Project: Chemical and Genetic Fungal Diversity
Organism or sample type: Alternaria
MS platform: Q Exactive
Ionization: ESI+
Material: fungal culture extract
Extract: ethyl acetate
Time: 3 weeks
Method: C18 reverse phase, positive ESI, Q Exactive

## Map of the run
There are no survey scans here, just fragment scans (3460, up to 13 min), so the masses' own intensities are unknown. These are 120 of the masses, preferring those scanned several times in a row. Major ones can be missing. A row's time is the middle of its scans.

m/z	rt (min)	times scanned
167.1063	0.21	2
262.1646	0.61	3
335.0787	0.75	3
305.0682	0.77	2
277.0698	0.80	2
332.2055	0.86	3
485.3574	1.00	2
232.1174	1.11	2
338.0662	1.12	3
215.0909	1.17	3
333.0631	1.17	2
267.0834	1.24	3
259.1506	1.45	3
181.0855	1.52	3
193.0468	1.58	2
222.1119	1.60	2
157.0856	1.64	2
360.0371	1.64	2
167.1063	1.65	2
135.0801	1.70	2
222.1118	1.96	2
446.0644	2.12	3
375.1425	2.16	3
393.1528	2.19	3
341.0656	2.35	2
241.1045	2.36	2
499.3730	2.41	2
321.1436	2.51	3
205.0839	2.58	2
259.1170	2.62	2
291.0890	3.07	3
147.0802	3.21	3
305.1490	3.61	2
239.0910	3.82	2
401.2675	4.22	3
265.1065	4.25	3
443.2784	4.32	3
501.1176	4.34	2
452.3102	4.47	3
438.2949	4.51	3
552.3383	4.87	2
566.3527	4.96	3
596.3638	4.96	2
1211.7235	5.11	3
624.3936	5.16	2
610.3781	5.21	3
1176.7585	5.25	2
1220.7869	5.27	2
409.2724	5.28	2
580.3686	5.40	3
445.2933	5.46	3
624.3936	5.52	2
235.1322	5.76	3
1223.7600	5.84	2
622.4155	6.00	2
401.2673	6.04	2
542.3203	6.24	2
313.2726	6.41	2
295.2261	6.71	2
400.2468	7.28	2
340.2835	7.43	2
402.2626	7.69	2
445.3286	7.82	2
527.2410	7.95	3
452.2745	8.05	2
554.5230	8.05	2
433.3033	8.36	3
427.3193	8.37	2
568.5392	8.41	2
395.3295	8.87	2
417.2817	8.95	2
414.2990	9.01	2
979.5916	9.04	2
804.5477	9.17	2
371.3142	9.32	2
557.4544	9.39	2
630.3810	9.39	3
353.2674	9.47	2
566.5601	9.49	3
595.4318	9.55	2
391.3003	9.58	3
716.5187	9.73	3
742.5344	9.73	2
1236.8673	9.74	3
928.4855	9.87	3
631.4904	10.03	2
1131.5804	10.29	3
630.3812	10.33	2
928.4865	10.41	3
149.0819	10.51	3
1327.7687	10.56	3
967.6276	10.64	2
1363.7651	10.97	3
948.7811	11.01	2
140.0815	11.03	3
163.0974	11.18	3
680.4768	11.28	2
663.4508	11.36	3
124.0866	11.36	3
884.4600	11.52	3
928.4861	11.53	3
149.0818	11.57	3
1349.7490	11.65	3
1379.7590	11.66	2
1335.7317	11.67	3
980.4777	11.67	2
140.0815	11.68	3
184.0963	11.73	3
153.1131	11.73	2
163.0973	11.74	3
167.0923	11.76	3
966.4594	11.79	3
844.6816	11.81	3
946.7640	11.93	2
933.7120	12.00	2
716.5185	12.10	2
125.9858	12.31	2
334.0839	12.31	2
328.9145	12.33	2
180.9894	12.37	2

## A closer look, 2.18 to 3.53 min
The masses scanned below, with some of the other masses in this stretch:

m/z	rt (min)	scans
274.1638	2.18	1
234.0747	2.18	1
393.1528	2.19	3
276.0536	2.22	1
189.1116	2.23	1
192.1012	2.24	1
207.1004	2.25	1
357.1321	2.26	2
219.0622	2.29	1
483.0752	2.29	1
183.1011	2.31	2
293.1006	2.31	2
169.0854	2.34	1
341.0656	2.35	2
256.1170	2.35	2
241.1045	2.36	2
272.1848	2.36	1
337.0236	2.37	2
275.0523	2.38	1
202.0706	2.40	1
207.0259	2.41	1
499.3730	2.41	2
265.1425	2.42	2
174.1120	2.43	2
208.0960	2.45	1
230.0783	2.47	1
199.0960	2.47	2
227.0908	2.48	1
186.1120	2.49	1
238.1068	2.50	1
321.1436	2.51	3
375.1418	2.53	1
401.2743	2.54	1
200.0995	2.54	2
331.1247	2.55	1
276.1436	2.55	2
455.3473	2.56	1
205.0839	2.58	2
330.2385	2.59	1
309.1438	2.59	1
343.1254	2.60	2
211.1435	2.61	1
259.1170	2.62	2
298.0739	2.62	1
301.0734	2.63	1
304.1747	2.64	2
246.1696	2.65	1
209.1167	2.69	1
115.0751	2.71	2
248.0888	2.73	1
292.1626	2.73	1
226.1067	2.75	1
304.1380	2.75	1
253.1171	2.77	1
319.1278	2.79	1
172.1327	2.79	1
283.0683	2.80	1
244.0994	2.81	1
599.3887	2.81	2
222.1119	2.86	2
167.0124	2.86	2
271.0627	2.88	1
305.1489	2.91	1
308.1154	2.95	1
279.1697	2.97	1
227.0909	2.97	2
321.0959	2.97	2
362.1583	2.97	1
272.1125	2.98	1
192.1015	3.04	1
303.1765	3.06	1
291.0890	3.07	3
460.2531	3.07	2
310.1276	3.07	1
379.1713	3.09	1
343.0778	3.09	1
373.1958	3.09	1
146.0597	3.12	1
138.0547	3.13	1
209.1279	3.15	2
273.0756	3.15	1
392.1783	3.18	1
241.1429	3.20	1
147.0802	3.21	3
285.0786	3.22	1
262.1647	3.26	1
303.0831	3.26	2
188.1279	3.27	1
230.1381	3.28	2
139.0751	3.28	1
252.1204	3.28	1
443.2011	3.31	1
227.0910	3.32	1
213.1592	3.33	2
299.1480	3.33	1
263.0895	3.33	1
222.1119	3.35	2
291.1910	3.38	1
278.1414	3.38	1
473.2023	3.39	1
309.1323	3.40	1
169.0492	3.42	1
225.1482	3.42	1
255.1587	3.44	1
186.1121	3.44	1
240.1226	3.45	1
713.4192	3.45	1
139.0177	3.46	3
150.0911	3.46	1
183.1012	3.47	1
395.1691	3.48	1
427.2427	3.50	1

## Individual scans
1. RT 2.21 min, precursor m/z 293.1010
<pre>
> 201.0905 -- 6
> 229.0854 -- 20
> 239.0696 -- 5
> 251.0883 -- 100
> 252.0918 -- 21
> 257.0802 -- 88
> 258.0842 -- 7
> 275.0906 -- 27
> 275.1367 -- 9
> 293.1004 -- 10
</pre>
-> Composition C15H17O6+; not identified further. Estimated probability 1.00.
Peak assignments: 293.1004 C15H17O6+ (precursor) | 275.0906 C15H15O5+ loss of H2O | 257.0802 C15H13O4+ loss of 2 H2O | 239.0696 C15H11O3+ loss of 3 H2O | 229.0854 C14H13O3+ loss of CH2O2 + H2O | 201.0905 C13H13O2+ loss of C2H4O4

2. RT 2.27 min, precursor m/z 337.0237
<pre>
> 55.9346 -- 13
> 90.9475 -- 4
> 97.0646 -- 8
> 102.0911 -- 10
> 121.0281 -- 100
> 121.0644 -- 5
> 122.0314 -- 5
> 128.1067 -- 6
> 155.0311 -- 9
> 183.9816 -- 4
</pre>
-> By mass alone: 128.1067 C7H14NO+, 102.0911 C5H12NO+, 97.0646 C6H9O+.

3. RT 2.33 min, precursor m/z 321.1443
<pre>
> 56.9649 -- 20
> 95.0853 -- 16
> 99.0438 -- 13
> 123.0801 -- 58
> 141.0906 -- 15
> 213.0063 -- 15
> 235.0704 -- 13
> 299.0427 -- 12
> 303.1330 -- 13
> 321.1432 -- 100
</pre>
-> Ion C16H21N2O5+, likely [M+H]+ of C16H20N2O5; structure open. This scan alone may not settle the call. Estimated probability 0.72.
Peak assignments: 321.1432 C16H21N2O5+ (precursor) | 303.1330 C16H19N2O4+ loss of H2O | 235.0704 C11H11N2O4+ loss of C5H10O | 141.0906 C8H13O2+ loss of C8H8N2O3 | 123.0801 C8H11O+ loss of C8H10N2O4 | 99.0438 C5H7O2+ | 95.0853 C7H11+

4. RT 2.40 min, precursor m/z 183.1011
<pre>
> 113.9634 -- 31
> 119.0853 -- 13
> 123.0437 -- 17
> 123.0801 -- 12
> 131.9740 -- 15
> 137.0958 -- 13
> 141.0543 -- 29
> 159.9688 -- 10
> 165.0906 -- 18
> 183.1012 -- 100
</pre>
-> Ion C10H15O3+, likely [M+H]+ of C10H14O3; structure open. Estimated probability 0.85.
Peak assignments: 183.1012 C10H15O3+ (precursor) | 165.0906 C10H13O2+ loss of H2O | 141.0543 C7H9O3+ loss of C3H6 | 137.0958 C9H13O+ loss of CH2O2 | 123.0801 C8H11O+ loss of C2H4O2 | 123.0437 C7H7O2+ loss of C3H8O | 119.0853 C9H11+ loss of CH2O2 + H2O

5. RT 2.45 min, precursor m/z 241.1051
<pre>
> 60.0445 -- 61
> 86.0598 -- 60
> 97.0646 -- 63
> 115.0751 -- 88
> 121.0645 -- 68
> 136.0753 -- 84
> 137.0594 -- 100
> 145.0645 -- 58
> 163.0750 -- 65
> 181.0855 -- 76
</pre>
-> By mass alone: 137.0594 C8H9O2+, 136.0753 C8H10NO+, 121.0645 C8H9O+, 115.0751 C6H11O2+, 97.0646 C6H9O+, 86.0598 C4H8NO+, 60.0445 C2H6NO+.

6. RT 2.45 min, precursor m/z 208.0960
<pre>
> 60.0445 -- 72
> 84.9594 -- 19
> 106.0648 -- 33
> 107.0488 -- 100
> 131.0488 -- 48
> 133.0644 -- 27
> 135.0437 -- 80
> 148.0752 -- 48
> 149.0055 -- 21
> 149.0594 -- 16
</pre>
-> Tentatively 3-acetamido-3-phenylpropanoic acid, CC(=O)NC(CC(=O)O)c1ccccc1 (C11H13NO3, [M+H]+). This scan alone may not settle the call. Estimated probability 0.65.
Possible structures for C11H13NO3 [M+H]+ (probability): 3-acetamido-3-phenylpropanoic acid, CC(=O)NC(CC(=O)O)c1ccccc1 (65%) | something else (35%)
Peak assignments: 149.0594 C9H9O2+ loss of C2H5NO | 148.0752 C9H10NO+ loss of C2H4O2 | 135.0437 C8H7O2+ loss of C3H7NO | 133.0644 C9H9O+ loss of C2H5NO2 | 131.0488 C9H7O+ loss of C2H7NO2 | 107.0488 C7H7O+ loss of C4H7NO2 | 106.0648 C7H8N+ loss of C4H6O3 | 60.0445 C2H6NO+ loss of C9H8O2

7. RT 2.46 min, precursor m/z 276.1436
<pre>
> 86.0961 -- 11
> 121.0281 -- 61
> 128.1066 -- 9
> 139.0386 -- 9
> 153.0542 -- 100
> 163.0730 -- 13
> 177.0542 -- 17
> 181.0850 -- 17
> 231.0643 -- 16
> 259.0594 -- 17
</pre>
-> Reads as calcium adduct ion (CaC7H25N4O3Na+). Estimated probability 0.50.

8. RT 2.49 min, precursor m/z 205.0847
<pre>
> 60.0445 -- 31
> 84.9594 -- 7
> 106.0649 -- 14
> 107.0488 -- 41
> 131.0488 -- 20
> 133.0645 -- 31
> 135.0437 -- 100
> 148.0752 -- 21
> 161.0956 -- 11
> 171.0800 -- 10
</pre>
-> Tentative composition C12H13O3+. Estimated probability 0.86.
Peak assignments: 161.0956 C11H13O+ loss of CO2 | 135.0437 C8H7O2+ loss of C4H6O | 133.0645 C9H9O+ loss of C3H4O2 | 131.0488 C9H7O+ loss of C3H6O2 | 107.0488 C7H7O+ loss of C5H6O2

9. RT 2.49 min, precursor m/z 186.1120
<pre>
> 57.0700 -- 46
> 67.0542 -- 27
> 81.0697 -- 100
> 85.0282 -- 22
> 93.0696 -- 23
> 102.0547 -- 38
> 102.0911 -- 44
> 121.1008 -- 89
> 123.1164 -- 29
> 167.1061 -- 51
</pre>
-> Ion C9H16NO3+, likely [M+H]+ of C9H15NO3; structure open. This scan alone may not settle the call. Estimated probability 0.77.
Possible structures for C9H15NO3 [M+H]+ (probability): CC(=O)CC(=O)NC(=O)CC(C)C (in silico) (6%) | 2-methyl-N-(3-oxobutanoyl)butanamide, CCC(C)C(=O)NC(=O)CC(C)=O (5%) | N-(3-oxobutanoyl)pentanamide, CCCCC(=O)NC(=O)CC(C)=O (4%) | something else (85%)
Peak assignments: 102.0911 C5H12NO+ loss of C4H4O2 | 102.0547 C4H8NO2+ loss of C5H8O | 93.0696 C7H9+ loss of C2H7NO3 | 85.0282 C4H5O2+ loss of C5H11NO | 81.0697 C6H9+ loss of C3H7NO3 | 67.0542 C5H7+ loss of C4H9NO3 | 57.0700 C4H9+ loss of C5H7NO3

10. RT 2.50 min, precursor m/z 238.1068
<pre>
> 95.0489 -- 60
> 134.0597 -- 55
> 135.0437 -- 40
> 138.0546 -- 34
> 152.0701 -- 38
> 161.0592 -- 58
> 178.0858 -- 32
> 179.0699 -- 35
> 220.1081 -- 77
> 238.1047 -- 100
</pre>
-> Losses from the precursor: C2H4O2 to 178.0858. By mass alone: 152.0701 C8H10NO2+, 138.0546 C7H8NO2+, 95.0489 C6H7O+.

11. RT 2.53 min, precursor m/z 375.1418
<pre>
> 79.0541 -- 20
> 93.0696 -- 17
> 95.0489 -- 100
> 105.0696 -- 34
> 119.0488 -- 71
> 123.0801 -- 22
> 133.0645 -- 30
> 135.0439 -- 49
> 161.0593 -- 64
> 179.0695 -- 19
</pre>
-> Tentative composition C20H23O7+. Estimated probability 0.81.
Peak assignments: 179.0695 C10H11O3+ loss of C10H12O4 | 161.0593 C10H9O2+ | 135.0439 C8H7O2+ | 133.0645 C9H9O+ | 123.0801 C8H11O+ | 119.0488 C8H7O+ | 105.0696 C8H9+ | 95.0489 C6H7O+ | 93.0696 C7H9+ | 79.0541 C6H7+

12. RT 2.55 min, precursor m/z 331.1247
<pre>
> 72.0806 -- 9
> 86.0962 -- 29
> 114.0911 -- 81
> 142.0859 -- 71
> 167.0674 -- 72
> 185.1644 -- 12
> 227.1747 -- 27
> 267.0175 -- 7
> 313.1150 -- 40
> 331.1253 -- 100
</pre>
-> Losses from the precursor: H2O to 313.1150. By mass alone: 142.0859 C7H12NO2+, 114.0911 C6H12NO+, 86.0962 C5H12N+, 72.0806 C4H10N+. Ranked ion formulas (unconfirmed): C15H20N2NaO5+ 0.15.

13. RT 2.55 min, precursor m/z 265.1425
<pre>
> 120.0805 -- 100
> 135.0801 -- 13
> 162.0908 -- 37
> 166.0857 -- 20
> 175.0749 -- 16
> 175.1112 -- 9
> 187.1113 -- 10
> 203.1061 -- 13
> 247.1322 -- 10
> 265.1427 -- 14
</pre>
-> By mass alone: 135.0801 C9H11O+, 120.0805 C8H10N+.

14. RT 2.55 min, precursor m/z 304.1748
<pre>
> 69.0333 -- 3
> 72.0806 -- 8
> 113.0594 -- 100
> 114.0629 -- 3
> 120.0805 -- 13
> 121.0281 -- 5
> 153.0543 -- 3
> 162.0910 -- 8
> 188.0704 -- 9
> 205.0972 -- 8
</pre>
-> Tentatively C=C(C)C(=O)OCCOCCOCCOC(=O)C(=C)C (C14H22O6, [M+NH4]+). Estimated probability 0.69.
Possible structures for C14H22O6 [M+NH4]+ (probability): C=C(C)C(=O)OCCOCCOCCOC(=O)C(=C)C (69%) | something else (31%)
Peak assignments: 188.0704 C11H10NO2+ | 162.0910 C10H12NO+ | 121.0281 C7H5O2+ | 113.0594 C6H9O2+ loss of C8H17NO4

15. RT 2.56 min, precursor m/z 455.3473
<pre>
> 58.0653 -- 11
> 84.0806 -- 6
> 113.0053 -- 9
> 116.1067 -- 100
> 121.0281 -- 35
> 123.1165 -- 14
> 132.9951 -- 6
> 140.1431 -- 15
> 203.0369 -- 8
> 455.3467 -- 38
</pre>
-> Composition C25H47N2O5+; not identified further. Estimated probability 0.99.
Peak assignments: 455.3467 C25H47N2O5+ (precursor) | 140.1431 C9H18N+ | 123.1165 C9H15+ | 121.0281 C7H5O2+ | 116.1067 C6H14NO+ | 84.0806 C5H10N+ | 58.0653 C3H8N+

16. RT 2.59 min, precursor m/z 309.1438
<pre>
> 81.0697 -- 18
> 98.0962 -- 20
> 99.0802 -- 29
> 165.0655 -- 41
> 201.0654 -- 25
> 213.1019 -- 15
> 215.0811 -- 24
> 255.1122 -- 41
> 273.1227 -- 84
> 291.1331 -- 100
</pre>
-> Ion C15H21N2O5+, likely [M+H]+ of C15H20N2O5; structure open. Estimated probability 0.78.
Peak assignments: 291.1331 C15H19N2O4+ loss of H2O | 273.1227 C15H17N2O3+ loss of 2 H2O | 255.1122 C15H15N2O2+ loss of 3 H2O | 215.0811 C12H11N2O2+ | 213.1019 C13H13N2O+ | 165.0655 C8H9N2O2+ loss of C7H12O3 | 99.0802 C6H11O+ | 98.0962 C6H12N+ | 81.0697 C6H9+

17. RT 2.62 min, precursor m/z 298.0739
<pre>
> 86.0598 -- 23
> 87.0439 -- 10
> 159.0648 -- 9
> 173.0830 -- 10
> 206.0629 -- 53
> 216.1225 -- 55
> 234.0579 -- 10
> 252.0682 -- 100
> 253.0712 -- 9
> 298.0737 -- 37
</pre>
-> Tentative composition C13H16NO5S+. Estimated probability 0.59.
Peak assignments: 298.0737 C13H16NO5S+ (precursor) | 252.0682 C12H14NO3S+ loss of CH2O2 | 234.0579 C12H12NO2S+ loss of CH2O2 + H2O | 206.0629 C11H12NOS+ loss of C2H4O4 | 159.0648 C7H11O4+ loss of C6H5NOS | 87.0439 C4H7O2+ | 86.0598 C4H8NO+

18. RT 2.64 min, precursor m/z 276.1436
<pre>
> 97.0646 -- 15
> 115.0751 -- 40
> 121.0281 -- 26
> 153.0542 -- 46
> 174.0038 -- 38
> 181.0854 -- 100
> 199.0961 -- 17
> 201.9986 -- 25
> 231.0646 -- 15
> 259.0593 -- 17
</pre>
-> Ion C12H22NO6+, likely [M+NH4]+ of C12H18O6; structure open. Estimated probability 0.99.
Peak assignments: 199.0961 C10H15O4+ loss of C2H7NO2 | 181.0854 C10H13O3+ | 121.0281 C7H5O2+ | 115.0751 C6H11O2+ loss of C6H11NO4 | 97.0646 C6H9O+ loss of C6H13NO5

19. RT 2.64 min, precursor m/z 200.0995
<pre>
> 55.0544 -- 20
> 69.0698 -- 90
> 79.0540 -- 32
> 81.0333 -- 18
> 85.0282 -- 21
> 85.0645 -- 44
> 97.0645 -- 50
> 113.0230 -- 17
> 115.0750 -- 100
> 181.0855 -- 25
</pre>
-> Ion C10H15O4+, likely [M+H]+ of C10H14O4; structure open. What was isolated is the M+1 isotope of that ion. Estimated probability 0.89.

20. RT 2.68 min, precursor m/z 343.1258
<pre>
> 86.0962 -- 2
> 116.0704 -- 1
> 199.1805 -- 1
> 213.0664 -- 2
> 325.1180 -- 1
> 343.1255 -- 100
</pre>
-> Ion C16H20N2NaO5+, likely [M+Na]+ of C16H20N2O5; structure open. Another ion of the same compound would help confirm this. Estimated probability 0.78.
Peak assignments: 343.1255 C16H20N2NaO5+ (precursor) | 116.0704 C5H10NO2+ | 86.0962 C5H12N+

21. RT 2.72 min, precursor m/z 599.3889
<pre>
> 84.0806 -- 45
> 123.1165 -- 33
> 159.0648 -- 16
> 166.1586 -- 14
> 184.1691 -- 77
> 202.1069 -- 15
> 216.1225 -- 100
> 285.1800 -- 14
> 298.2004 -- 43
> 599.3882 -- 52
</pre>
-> Tentative composition C31H55N2O9+. Estimated probability 0.67.
Peak assignments: 599.3882 C31H55N2O9+ (precursor) | 298.2004 C16H28NO4+ | 285.1800 C14H25N2O4+ | 216.1225 C10H18NO4+ | 202.1069 C9H16NO4+ | 184.1691 C11H22NO+ | 166.1586 C11H20N+ | 159.0648 C7H11O4+ | 123.1165 C9H15+ | 84.0806 C5H10N+

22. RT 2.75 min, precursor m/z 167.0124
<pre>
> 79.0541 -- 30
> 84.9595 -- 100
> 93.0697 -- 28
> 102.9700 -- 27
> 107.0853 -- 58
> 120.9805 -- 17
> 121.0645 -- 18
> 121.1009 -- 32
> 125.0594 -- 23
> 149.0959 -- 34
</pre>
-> Reads as calcium adduct ion (CaC5H7N2O2+). This scan alone may not settle the call. Estimated probability 0.87.

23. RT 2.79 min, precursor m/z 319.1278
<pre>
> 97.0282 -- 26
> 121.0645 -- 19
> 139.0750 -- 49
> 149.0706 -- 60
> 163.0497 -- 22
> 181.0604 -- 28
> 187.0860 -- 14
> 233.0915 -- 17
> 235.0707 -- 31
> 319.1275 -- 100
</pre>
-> Tentative composition C16H19N2O5+. Estimated probability 0.59.
Possible structures for C16H18N2O5 [M+H]+ (probability): N-[(2,5-dimethoxyphenyl)methyl]-2-methoxy-5-nitroaniline, COc1ccc(OC)c(CNc2cc([N+](=O)[O-])ccc2OC)c1 (15%) | something else (85%)
Peak assignments: 319.1275 C16H19N2O5+ (precursor) | 235.0707 C11H11N2O4+ loss of C5H8O | 233.0915 C12H13N2O3+ loss of C4H6O2 | 187.0860 C11H11N2O+ loss of C5H8O4 | 181.0604 C8H9N2O3+ loss of C8H10O2 | 163.0497 C8H7N2O2+ loss of C8H12O3 | 149.0706 C8H9N2O+ loss of C8H10O4 | 139.0750 C8H11O2+ loss of C8H8N2O3 | 121.0645 C8H9O+ loss of C8H10N2O4 | 97.0282 C5H5O2+

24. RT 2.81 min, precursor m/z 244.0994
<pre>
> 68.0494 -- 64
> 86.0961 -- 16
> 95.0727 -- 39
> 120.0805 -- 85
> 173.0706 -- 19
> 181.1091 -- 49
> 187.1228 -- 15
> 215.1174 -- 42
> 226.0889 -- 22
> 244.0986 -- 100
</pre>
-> Best formula C11H17NO3S as [M+H]+; not identified further.
Peak assignments: 244.0986 C11H18NO3S+ (precursor) | 226.0889 C11H16NO2S+ loss of H2O | 181.1091 C10H15NO2+• | 120.0805 C8H10N+ loss of C3H8O3S | 86.0961 C5H12N+ loss of C6H6O3S | 68.0494 C4H6N+ loss of C7H12O3S

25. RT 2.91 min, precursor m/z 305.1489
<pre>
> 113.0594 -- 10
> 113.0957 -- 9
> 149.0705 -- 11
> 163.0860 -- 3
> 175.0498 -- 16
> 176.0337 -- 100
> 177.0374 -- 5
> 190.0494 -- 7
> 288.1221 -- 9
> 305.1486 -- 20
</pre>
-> Tentative composition C16H21N2O4+. Estimated probability 0.78.
Peak assignments: 305.1486 C16H21N2O4+ (precursor) | 288.1221 C16H18NO4+ loss of NH3 | 190.0494 C10H8NO3+ loss of C6H13NO | 176.0337 C9H6NO3+ loss of C7H15NO | 175.0498 C9H7N2O2+ loss of C7H14O2 | 149.0705 C8H9N2O+ loss of C8H12O3 | 113.0957 C7H13O+ loss of C9H8N2O3 | 113.0594 C6H9O2+ loss of C10H12N2O2

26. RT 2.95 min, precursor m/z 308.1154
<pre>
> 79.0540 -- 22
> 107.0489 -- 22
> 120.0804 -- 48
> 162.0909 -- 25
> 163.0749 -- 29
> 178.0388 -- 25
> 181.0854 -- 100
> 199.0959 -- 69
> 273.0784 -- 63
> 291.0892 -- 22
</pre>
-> Composition C12H22NO6S+; not identified further. Estimated probability 0.99.
Peak assignments: 291.0892 C12H19O6S+ loss of NH3 | 273.0784 C12H17O5S+ loss of H2O + NH3 | 199.0959 C10H15O4+ loss of C2H7NO2S | 181.0854 C10H13O3+ | 163.0749 C10H11O2+ | 162.0909 C10H12NO+ | 107.0489 C7H7O+ | 79.0540 C6H7+

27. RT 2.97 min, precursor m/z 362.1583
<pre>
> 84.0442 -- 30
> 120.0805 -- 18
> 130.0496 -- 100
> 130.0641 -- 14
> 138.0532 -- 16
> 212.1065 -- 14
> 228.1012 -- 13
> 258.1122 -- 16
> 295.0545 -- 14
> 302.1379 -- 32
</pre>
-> Tentative composition C19H24NO6+. Estimated probability 0.87.
Peak assignments: 302.1379 C17H20NO4+ loss of C2H4O2 | 258.1122 C15H16NO3+ loss of C4H8O3 | 228.1012 C14H14NO2+ loss of C5H10O4 | 212.1065 C14H14NO+ loss of C5H10O5 | 130.0641 C9H8N+ | 130.0496 C5H8NO3+ | 120.0805 C8H10N+ | 84.0442 C4H6NO+

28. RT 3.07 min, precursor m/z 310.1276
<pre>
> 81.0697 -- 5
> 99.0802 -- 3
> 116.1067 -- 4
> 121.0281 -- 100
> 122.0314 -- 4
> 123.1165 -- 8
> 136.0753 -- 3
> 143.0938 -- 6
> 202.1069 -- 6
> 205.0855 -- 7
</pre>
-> Composition C15H20NO6+; not identified further. Estimated probability 0.99.
Peak assignments: 205.0855 C12H13O3+ loss of C3H7NO3 | 202.1069 C9H16NO4+ loss of C6H4O2 | 123.1165 C9H15+ loss of C6H5NO6 | 121.0281 C7H5O2+ loss of C8H15NO4 | 116.1067 C6H14NO+ loss of C9H6O5 | 81.0697 C6H9+

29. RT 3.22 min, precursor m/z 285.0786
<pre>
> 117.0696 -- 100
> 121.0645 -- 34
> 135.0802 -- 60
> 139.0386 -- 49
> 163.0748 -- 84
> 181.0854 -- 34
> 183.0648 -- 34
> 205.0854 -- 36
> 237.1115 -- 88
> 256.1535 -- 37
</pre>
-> Composition C13H17O5S+; not identified further. Estimated probability 0.93.
Peak assignments: 237.1115 C13H17O4+ loss of OS | 205.0854 C12H13O3+ loss of CH4O2S | 183.0648 C9H11O4+ loss of C4H6OS | 181.0854 C10H13O3+ loss of C3H4O2S | 163.0748 C10H11O2+ loss of C3H6O3S | 139.0386 C7H7O3+ loss of C6H10O2S | 135.0802 C9H11O+ loss of C4H6O4S | 121.0645 C8H9O+ loss of C5H8O4S | 117.0696 C9H9+ loss of C4H8O5S

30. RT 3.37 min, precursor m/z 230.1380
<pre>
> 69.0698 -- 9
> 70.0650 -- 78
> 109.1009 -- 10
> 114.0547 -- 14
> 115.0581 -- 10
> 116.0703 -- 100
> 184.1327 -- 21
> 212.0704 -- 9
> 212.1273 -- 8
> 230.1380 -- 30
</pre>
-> Level 3: related to the [M+H]+ ion of 3-hydroxynonanoyl proline, CCCCCCC(O)CC(=O)N1CCCC1C(=O)O, with -C3H6 (-42.0470 Da). Likely C11H19NO4, observed as [M+H]+. The link is tentative.
Peak assignments: 230.1380 C11H20NO4+ (precursor) | 212.1273 C11H18NO3+ loss of H2O | 184.1327 C10H18NO2+ loss of CH2O2 | 116.0703 C5H10NO2+ loss of C6H10O2 | 114.0547 C5H8NO2+ loss of C6H12O2 | 70.0650 C4H8N+ loss of C7H12O4 | 69.0698 C5H9+ loss of C6H11NO4

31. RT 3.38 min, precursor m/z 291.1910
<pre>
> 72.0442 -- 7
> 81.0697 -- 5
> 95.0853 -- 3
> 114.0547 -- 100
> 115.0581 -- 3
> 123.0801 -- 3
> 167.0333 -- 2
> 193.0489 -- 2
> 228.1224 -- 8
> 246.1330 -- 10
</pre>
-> Losses from the precursor: C2H7N to 246.1330. By mass alone: 114.0547 C5H8NO2+, 81.0697 C6H9+, 72.0442 C3H6NO+. Ranked ion formulas (unconfirmed): C13H27N2O5+ 0.22.

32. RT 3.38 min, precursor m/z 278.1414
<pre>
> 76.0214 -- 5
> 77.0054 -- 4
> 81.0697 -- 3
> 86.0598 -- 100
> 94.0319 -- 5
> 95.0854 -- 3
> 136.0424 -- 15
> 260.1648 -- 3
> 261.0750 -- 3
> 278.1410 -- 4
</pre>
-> Ion C12H24NO4S+; neutral C12H23NO4S, RDBE 2; structure open.
Peak assignments: 278.1410 C12H24NO4S+ (precursor) | 136.0424 C4H10NO2S+ loss of C8H14O2 | 94.0319 C2H8NOS+ loss of C10H16O3 | 86.0598 C4H8NO+ loss of C8H16O3S | 76.0214 C2H6NS+

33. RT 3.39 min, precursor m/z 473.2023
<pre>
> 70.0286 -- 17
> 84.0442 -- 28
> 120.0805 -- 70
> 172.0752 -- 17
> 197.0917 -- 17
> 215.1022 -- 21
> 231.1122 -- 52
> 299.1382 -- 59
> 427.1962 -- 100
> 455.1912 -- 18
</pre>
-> Ion C23H29N4O7+, likely [M+H]+ of C23H28N4O7; structure open. Estimated probability 0.75.
Peak assignments: 455.1912 C23H27N4O6+ loss of H2O | 427.1962 C22H27N4O5+ loss of CH2O2 | 299.1382 C17H19N2O3+ loss of C6H10N2O4 | 231.1122 C13H15N2O2+ | 215.1022 C9H15N2O4+ | 197.0917 C9H13N2O3+ | 172.0752 C11H10NO+ | 120.0805 C8H10N+ | 84.0442 C4H6NO+ | 70.0286 C3H4NO+

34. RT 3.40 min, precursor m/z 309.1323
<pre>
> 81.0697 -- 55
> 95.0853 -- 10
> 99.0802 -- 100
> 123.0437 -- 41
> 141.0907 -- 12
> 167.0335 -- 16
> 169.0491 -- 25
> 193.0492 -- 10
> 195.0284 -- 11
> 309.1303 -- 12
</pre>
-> [M+H]+ of C16H20O6; probably 11-Hydroxycurvularin, CC1CCCC(O)CC(=O)c2c(O)cc(O)cc2CC(=O)O1 or a near isomer. Estimated probability 0.80.
Possible structures for C16H20O6 [M+H]+ (probability): 11-Hydroxycurvularin, CC1CCCC(O)CC(=O)c2c(O)cc(O)cc2CC(=O)O1 (34%) | Curvulone C, CC1CCCC(CC(=O)c2c(O)cc(O)cc2CC(=O)O)O1 (9%) | Sumalactone D, CC(O)C1CCCCC(=O)c2c(O)cc(O)cc2CC(=O)O1 (4%) | something else (53%)
Peak assignments: 309.1303 C16H21O6+ (precursor) | 195.0284 C9H7O5+ loss of C7H14O | 193.0492 C10H9O4+ loss of C6H12O2 | 169.0491 C8H9O4+ loss of C8H12O2 | 167.0335 C8H7O4+ loss of C8H14O2 | 141.0907 C8H13O2+ loss of C8H8O4 | 123.0437 C7H7O2+ loss of C9H14O4 | 99.0802 C6H11O+ | 95.0853 C7H11+ | 81.0697 C6H9+

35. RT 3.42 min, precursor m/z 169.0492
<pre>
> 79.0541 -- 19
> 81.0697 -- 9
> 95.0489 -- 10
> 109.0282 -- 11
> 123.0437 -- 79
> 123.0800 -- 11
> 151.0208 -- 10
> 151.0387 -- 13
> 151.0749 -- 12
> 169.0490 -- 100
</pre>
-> Ion C8H9O4+, likely [M+H]+ of C8H8O4; structure open. Estimated probability 0.81.
Possible structures for C8H8O4 [M+H]+ (probability): Norcantharidin, O=C1OC(=O)C2C3CCC(O3)C12 (10%) | 5,7,9-trioxatricyclo[6.3.0.02,6]undec-10-en-4-one, O=C1CC2C(O1)OC1OC=CC12 (4%) | something else (86%)
Peak assignments: 169.0490 C8H9O4+ (precursor) | 151.0387 C8H7O3+ loss of H2O | 123.0437 C7H7O2+ loss of CH2O2 | 109.0282 C6H5O2+ loss of C2H4O2 | 95.0489 C6H7O+ loss of C2H2O3 | 81.0697 C6H9+ loss of C2O4 | 79.0541 C6H7+ loss of C2H2O4

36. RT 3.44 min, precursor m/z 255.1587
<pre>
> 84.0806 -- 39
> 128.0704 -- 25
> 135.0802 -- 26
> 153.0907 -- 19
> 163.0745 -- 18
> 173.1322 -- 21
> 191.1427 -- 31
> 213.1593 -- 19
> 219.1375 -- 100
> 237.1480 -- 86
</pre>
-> Losses from the precursor: H2O to 237.1480, 2 H2O to 219.1375, CH2O2 + H2O to 191.1427. By mass alone: 135.0802 C9H11O+, 84.0806 C5H10N+.

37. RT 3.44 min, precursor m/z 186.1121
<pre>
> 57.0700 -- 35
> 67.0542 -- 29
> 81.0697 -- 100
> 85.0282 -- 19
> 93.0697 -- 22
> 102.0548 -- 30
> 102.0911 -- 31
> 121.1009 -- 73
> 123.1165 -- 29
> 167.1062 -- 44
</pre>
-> Ion C9H16NO3+, likely [M+H]+ of C9H15NO3; structure open. This scan alone may not settle the call. Estimated probability 0.77.
Possible structures for C9H15NO3 [M+H]+ (probability): CC(=O)CC(=O)NC(=O)CC(C)C (in silico) (6%) | 2-methyl-N-(3-oxobutanoyl)butanamide, CCC(C)C(=O)NC(=O)CC(C)=O (5%) | N-(3-oxobutanoyl)pentanamide, CCCCC(=O)NC(=O)CC(C)=O (4%) | something else (85%)
Peak assignments: 102.0911 C5H12NO+ loss of C4H4O2 | 102.0548 C4H8NO2+ loss of C5H8O | 93.0697 C7H9+ loss of C2H7NO3 | 85.0282 C4H5O2+ loss of C5H11NO | 81.0697 C6H9+ loss of C3H7NO3 | 67.0542 C5H7+ loss of C4H9NO3 | 57.0700 C4H9+ loss of C5H7NO3

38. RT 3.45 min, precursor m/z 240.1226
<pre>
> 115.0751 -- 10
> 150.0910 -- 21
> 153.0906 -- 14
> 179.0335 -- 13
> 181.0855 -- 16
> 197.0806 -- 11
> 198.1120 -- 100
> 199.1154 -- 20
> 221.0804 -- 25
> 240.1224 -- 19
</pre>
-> Ion C12H18NO4+, likely [M+H]+ of C12H17NO4; structure open. Estimated probability 0.75.
Peak assignments: 240.1224 C12H18NO4+ (precursor) | 198.1120 C10H16NO3+ loss of C2H2O | 197.0806 C10H13O4+ loss of C2H5N | 181.0855 C10H13O3+ loss of C2H5NO | 153.0906 C9H13O2+ loss of C3H5NO2 | 150.0910 C9H12NO+ loss of C3H6O3 | 115.0751 C6H11O2+ loss of C6H7NO2

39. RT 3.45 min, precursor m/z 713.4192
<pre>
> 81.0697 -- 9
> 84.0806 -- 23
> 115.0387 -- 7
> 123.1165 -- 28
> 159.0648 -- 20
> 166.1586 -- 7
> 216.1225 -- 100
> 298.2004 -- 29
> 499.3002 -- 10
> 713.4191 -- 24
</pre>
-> Tentative composition C36H61N2O12+. Estimated probability 0.67.
Peak assignments: 713.4191 C36H61N2O12+ (precursor) | 499.3002 C25H43N2O8+ | 298.2004 C16H28NO4+ | 216.1225 C10H18NO4+ | 166.1586 C11H20N+ | 159.0648 C7H11O4+ | 123.1165 C9H15+ | 115.0387 C5H7O3+ | 84.0806 C5H10N+ | 81.0697 C6H9+

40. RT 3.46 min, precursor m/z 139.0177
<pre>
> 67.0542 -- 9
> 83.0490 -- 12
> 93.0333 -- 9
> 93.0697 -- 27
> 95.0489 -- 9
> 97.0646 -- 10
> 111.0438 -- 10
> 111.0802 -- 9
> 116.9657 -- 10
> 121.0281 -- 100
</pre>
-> Unknown.

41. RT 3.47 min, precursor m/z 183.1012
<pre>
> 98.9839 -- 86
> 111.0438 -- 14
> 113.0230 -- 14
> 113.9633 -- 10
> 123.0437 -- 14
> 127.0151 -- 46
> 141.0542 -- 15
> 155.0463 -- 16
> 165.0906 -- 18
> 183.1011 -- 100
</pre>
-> Composition C10H15O3+; not identified further.

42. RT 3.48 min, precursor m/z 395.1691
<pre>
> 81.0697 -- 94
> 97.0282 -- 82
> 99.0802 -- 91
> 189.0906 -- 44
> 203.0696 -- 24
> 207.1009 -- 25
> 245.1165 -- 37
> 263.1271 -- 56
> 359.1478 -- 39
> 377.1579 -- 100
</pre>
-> Ion C20H27O8+, likely [M+H]+ of C20H26O8; structure open. Estimated probability 0.94.
Peak assignments: 377.1579 C20H25O7+ loss of H2O | 359.1478 C20H23O6+ loss of 2 H2O | 263.1271 C15H19O4+ loss of C5H8O4 | 245.1165 C15H17O3+ loss of C5H10O5 | 207.1009 C12H15O3+ loss of C8H12O5 | 203.0696 C12H11O3+ loss of C8H16O5 | 189.0906 C12H13O2+ | 99.0802 C6H11O+ | 97.0282 C5H5O2+ | 81.0697 C6H9+

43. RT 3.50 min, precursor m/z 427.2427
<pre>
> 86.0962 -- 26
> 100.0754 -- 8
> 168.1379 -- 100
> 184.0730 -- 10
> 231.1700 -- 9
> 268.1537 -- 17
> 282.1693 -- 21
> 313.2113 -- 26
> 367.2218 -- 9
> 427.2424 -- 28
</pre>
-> Tentative composition C21H35N2O7+. Estimated probability 0.63.
Peak assignments: 427.2424 C21H35N2O7+ (precursor) | 367.2218 C19H31N2O5+ loss of C2H4O2 | 313.2113 C16H29N2O4+ loss of C5H6O3 | 282.1693 C15H24NO4+ loss of C6H11NO3 | 268.1537 C14H22NO4+ loss of C7H13NO3 | 231.1700 C11H23N2O3+ loss of C10H12O4 | 168.1379 C10H18NO+ | 100.0754 C5H10NO+ | 86.0962 C5H12N+

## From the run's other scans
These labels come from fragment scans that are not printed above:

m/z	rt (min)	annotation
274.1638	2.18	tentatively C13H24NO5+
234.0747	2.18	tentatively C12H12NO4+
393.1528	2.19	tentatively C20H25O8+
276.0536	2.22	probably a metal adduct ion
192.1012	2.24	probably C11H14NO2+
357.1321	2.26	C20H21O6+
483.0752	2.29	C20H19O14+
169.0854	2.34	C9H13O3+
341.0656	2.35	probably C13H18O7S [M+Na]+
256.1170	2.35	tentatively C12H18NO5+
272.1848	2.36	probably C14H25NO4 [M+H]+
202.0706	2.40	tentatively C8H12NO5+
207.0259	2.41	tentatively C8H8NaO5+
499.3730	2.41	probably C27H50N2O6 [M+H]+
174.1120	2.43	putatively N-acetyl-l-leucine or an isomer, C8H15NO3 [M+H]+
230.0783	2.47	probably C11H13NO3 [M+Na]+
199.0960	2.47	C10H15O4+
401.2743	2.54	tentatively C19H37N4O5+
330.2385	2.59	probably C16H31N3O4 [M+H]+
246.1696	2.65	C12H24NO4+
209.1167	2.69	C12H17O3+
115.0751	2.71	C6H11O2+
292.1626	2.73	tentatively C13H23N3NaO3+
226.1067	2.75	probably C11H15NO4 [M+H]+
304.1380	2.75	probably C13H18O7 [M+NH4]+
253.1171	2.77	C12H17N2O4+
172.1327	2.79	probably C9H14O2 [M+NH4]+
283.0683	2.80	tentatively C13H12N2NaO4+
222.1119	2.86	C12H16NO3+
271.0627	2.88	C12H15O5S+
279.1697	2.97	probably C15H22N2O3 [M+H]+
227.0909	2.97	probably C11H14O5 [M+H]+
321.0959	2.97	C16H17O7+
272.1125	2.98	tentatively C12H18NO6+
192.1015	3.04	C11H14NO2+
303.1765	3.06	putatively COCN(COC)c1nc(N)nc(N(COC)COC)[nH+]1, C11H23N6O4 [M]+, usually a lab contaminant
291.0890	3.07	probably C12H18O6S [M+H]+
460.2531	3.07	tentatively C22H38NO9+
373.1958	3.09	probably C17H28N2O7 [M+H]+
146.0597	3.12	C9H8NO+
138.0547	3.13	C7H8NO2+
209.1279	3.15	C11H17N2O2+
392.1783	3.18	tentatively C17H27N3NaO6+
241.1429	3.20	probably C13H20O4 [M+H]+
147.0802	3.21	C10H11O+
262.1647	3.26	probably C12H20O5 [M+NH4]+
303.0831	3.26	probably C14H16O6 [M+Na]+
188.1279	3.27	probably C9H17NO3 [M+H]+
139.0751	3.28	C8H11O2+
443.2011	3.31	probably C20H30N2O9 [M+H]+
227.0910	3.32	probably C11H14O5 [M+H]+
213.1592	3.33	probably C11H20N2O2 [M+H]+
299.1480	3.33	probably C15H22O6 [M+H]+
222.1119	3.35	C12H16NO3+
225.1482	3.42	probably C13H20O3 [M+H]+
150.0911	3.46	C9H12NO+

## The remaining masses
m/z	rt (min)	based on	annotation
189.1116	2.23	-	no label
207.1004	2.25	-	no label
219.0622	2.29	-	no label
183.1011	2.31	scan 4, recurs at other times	probably C10H14O3 [M+H]+ (perhaps background, or a peak's tail)
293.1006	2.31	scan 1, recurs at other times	C15H17O6+ (perhaps background, or a peak's tail)
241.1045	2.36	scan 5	no label
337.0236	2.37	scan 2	no label
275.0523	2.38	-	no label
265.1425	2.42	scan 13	no label
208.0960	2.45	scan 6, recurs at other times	tentatively 3-acetamido-3-phenylpropanoic acid, C11H13NO3 [M+H]+ (perhaps background, or a peak's tail)
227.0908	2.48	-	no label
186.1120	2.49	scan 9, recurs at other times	probably C9H15NO3 [M+H]+ (perhaps background, or a peak's tail)
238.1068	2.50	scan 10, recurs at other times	no label (perhaps background, or a peak's tail)
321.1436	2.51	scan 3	probably C16H20N2O5 [M+H]+
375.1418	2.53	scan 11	tentatively C20H23O7+
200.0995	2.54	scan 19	perhaps an isotope peak of C10H15O4+
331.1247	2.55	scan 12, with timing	probably [M+Na]+ of the molecule that gives 309.1438 (C15H20N2O5)
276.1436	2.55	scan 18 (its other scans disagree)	probably C12H18O6 [M+NH4]+
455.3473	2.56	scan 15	C25H47N2O5+
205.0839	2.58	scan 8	tentatively C12H13O3+
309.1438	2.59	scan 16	probably C15H20N2O5 [M+H]+
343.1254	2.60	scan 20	probably C16H20N2O5 [M+Na]+
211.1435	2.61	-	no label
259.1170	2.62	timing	probably [M+H]+ of the molecule that gives 276.1436 (C12H18O6)
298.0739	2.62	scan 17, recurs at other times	tentatively C13H16NO5S+ (perhaps background, or a peak's tail)
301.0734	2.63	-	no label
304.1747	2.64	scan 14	tentatively C=C(C)C(=O)OCCOCCOCCOC(=O)C(=C)C, C14H22O6 [M+NH4]+, usually a lab contaminant
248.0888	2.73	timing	probably [M+Na]+ of the molecule that gives 226.1067 (C11H15NO4)
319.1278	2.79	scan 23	tentatively C16H19N2O5+
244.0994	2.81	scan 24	probably C11H17NO3S [M+H]+
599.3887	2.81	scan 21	tentatively C31H55N2O9+
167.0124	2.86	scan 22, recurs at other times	probably a calcium adduct ion (perhaps background, or a peak's tail)
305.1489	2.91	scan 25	tentatively C16H21N2O4+
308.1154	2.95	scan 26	C12H22NO6S+
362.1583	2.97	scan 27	tentatively C19H24NO6+
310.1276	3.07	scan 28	C15H20NO6+
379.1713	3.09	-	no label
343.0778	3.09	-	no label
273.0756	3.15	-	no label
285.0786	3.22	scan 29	C13H17O5S+
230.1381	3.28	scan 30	probably C11H19NO4 [M+H]+
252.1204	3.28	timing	probably [M+Na]+ of the molecule that gives 230.1381 (C11H19NO4)
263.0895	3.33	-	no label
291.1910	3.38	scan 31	no label
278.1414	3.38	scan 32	C12H24NO4S+
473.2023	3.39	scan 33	probably C23H28N4O7 [M+H]+
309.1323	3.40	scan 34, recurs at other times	likely 11-Hydroxycurvularin or an isomer, C16H20O6 [M+H]+ (perhaps background, or a peak's tail)
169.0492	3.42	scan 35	probably C8H8O4 [M+H]+
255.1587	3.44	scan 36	no label
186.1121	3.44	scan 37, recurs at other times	probably C9H15NO3 [M+H]+ (perhaps background, or a peak's tail)
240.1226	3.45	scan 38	probably C12H17NO4 [M+H]+
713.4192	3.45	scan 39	tentatively C36H61N2O12+
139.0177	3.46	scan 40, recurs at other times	no label (perhaps background, or a peak's tail)
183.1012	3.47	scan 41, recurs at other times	probably C10H15O3+ (perhaps background, or a peak's tail)
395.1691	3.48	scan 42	probably C20H26O8 [M+H]+
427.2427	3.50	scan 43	tentatively C21H35N2O7+

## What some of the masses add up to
- At 2.55 min, 2 masses probably come from one molecule, C12H18O6: 276.1436 [M+NH4]+ and 259.1170 [M+H]+.
- At 2.59 min, 2 masses probably come from one molecule, C15H20N2O5: 309.1438 [M+H]+ and 331.1247 [M+Na]+.
- At 2.75 min, 2 masses probably come from one molecule, C11H15NO4: 226.1067 [M+H]+ and 248.0888 [M+Na]+.
- At 3.28 min, 2 masses probably come from one molecule, C11H19NO4: 230.1381 [M+H]+ and 252.1204 [M+Na]+.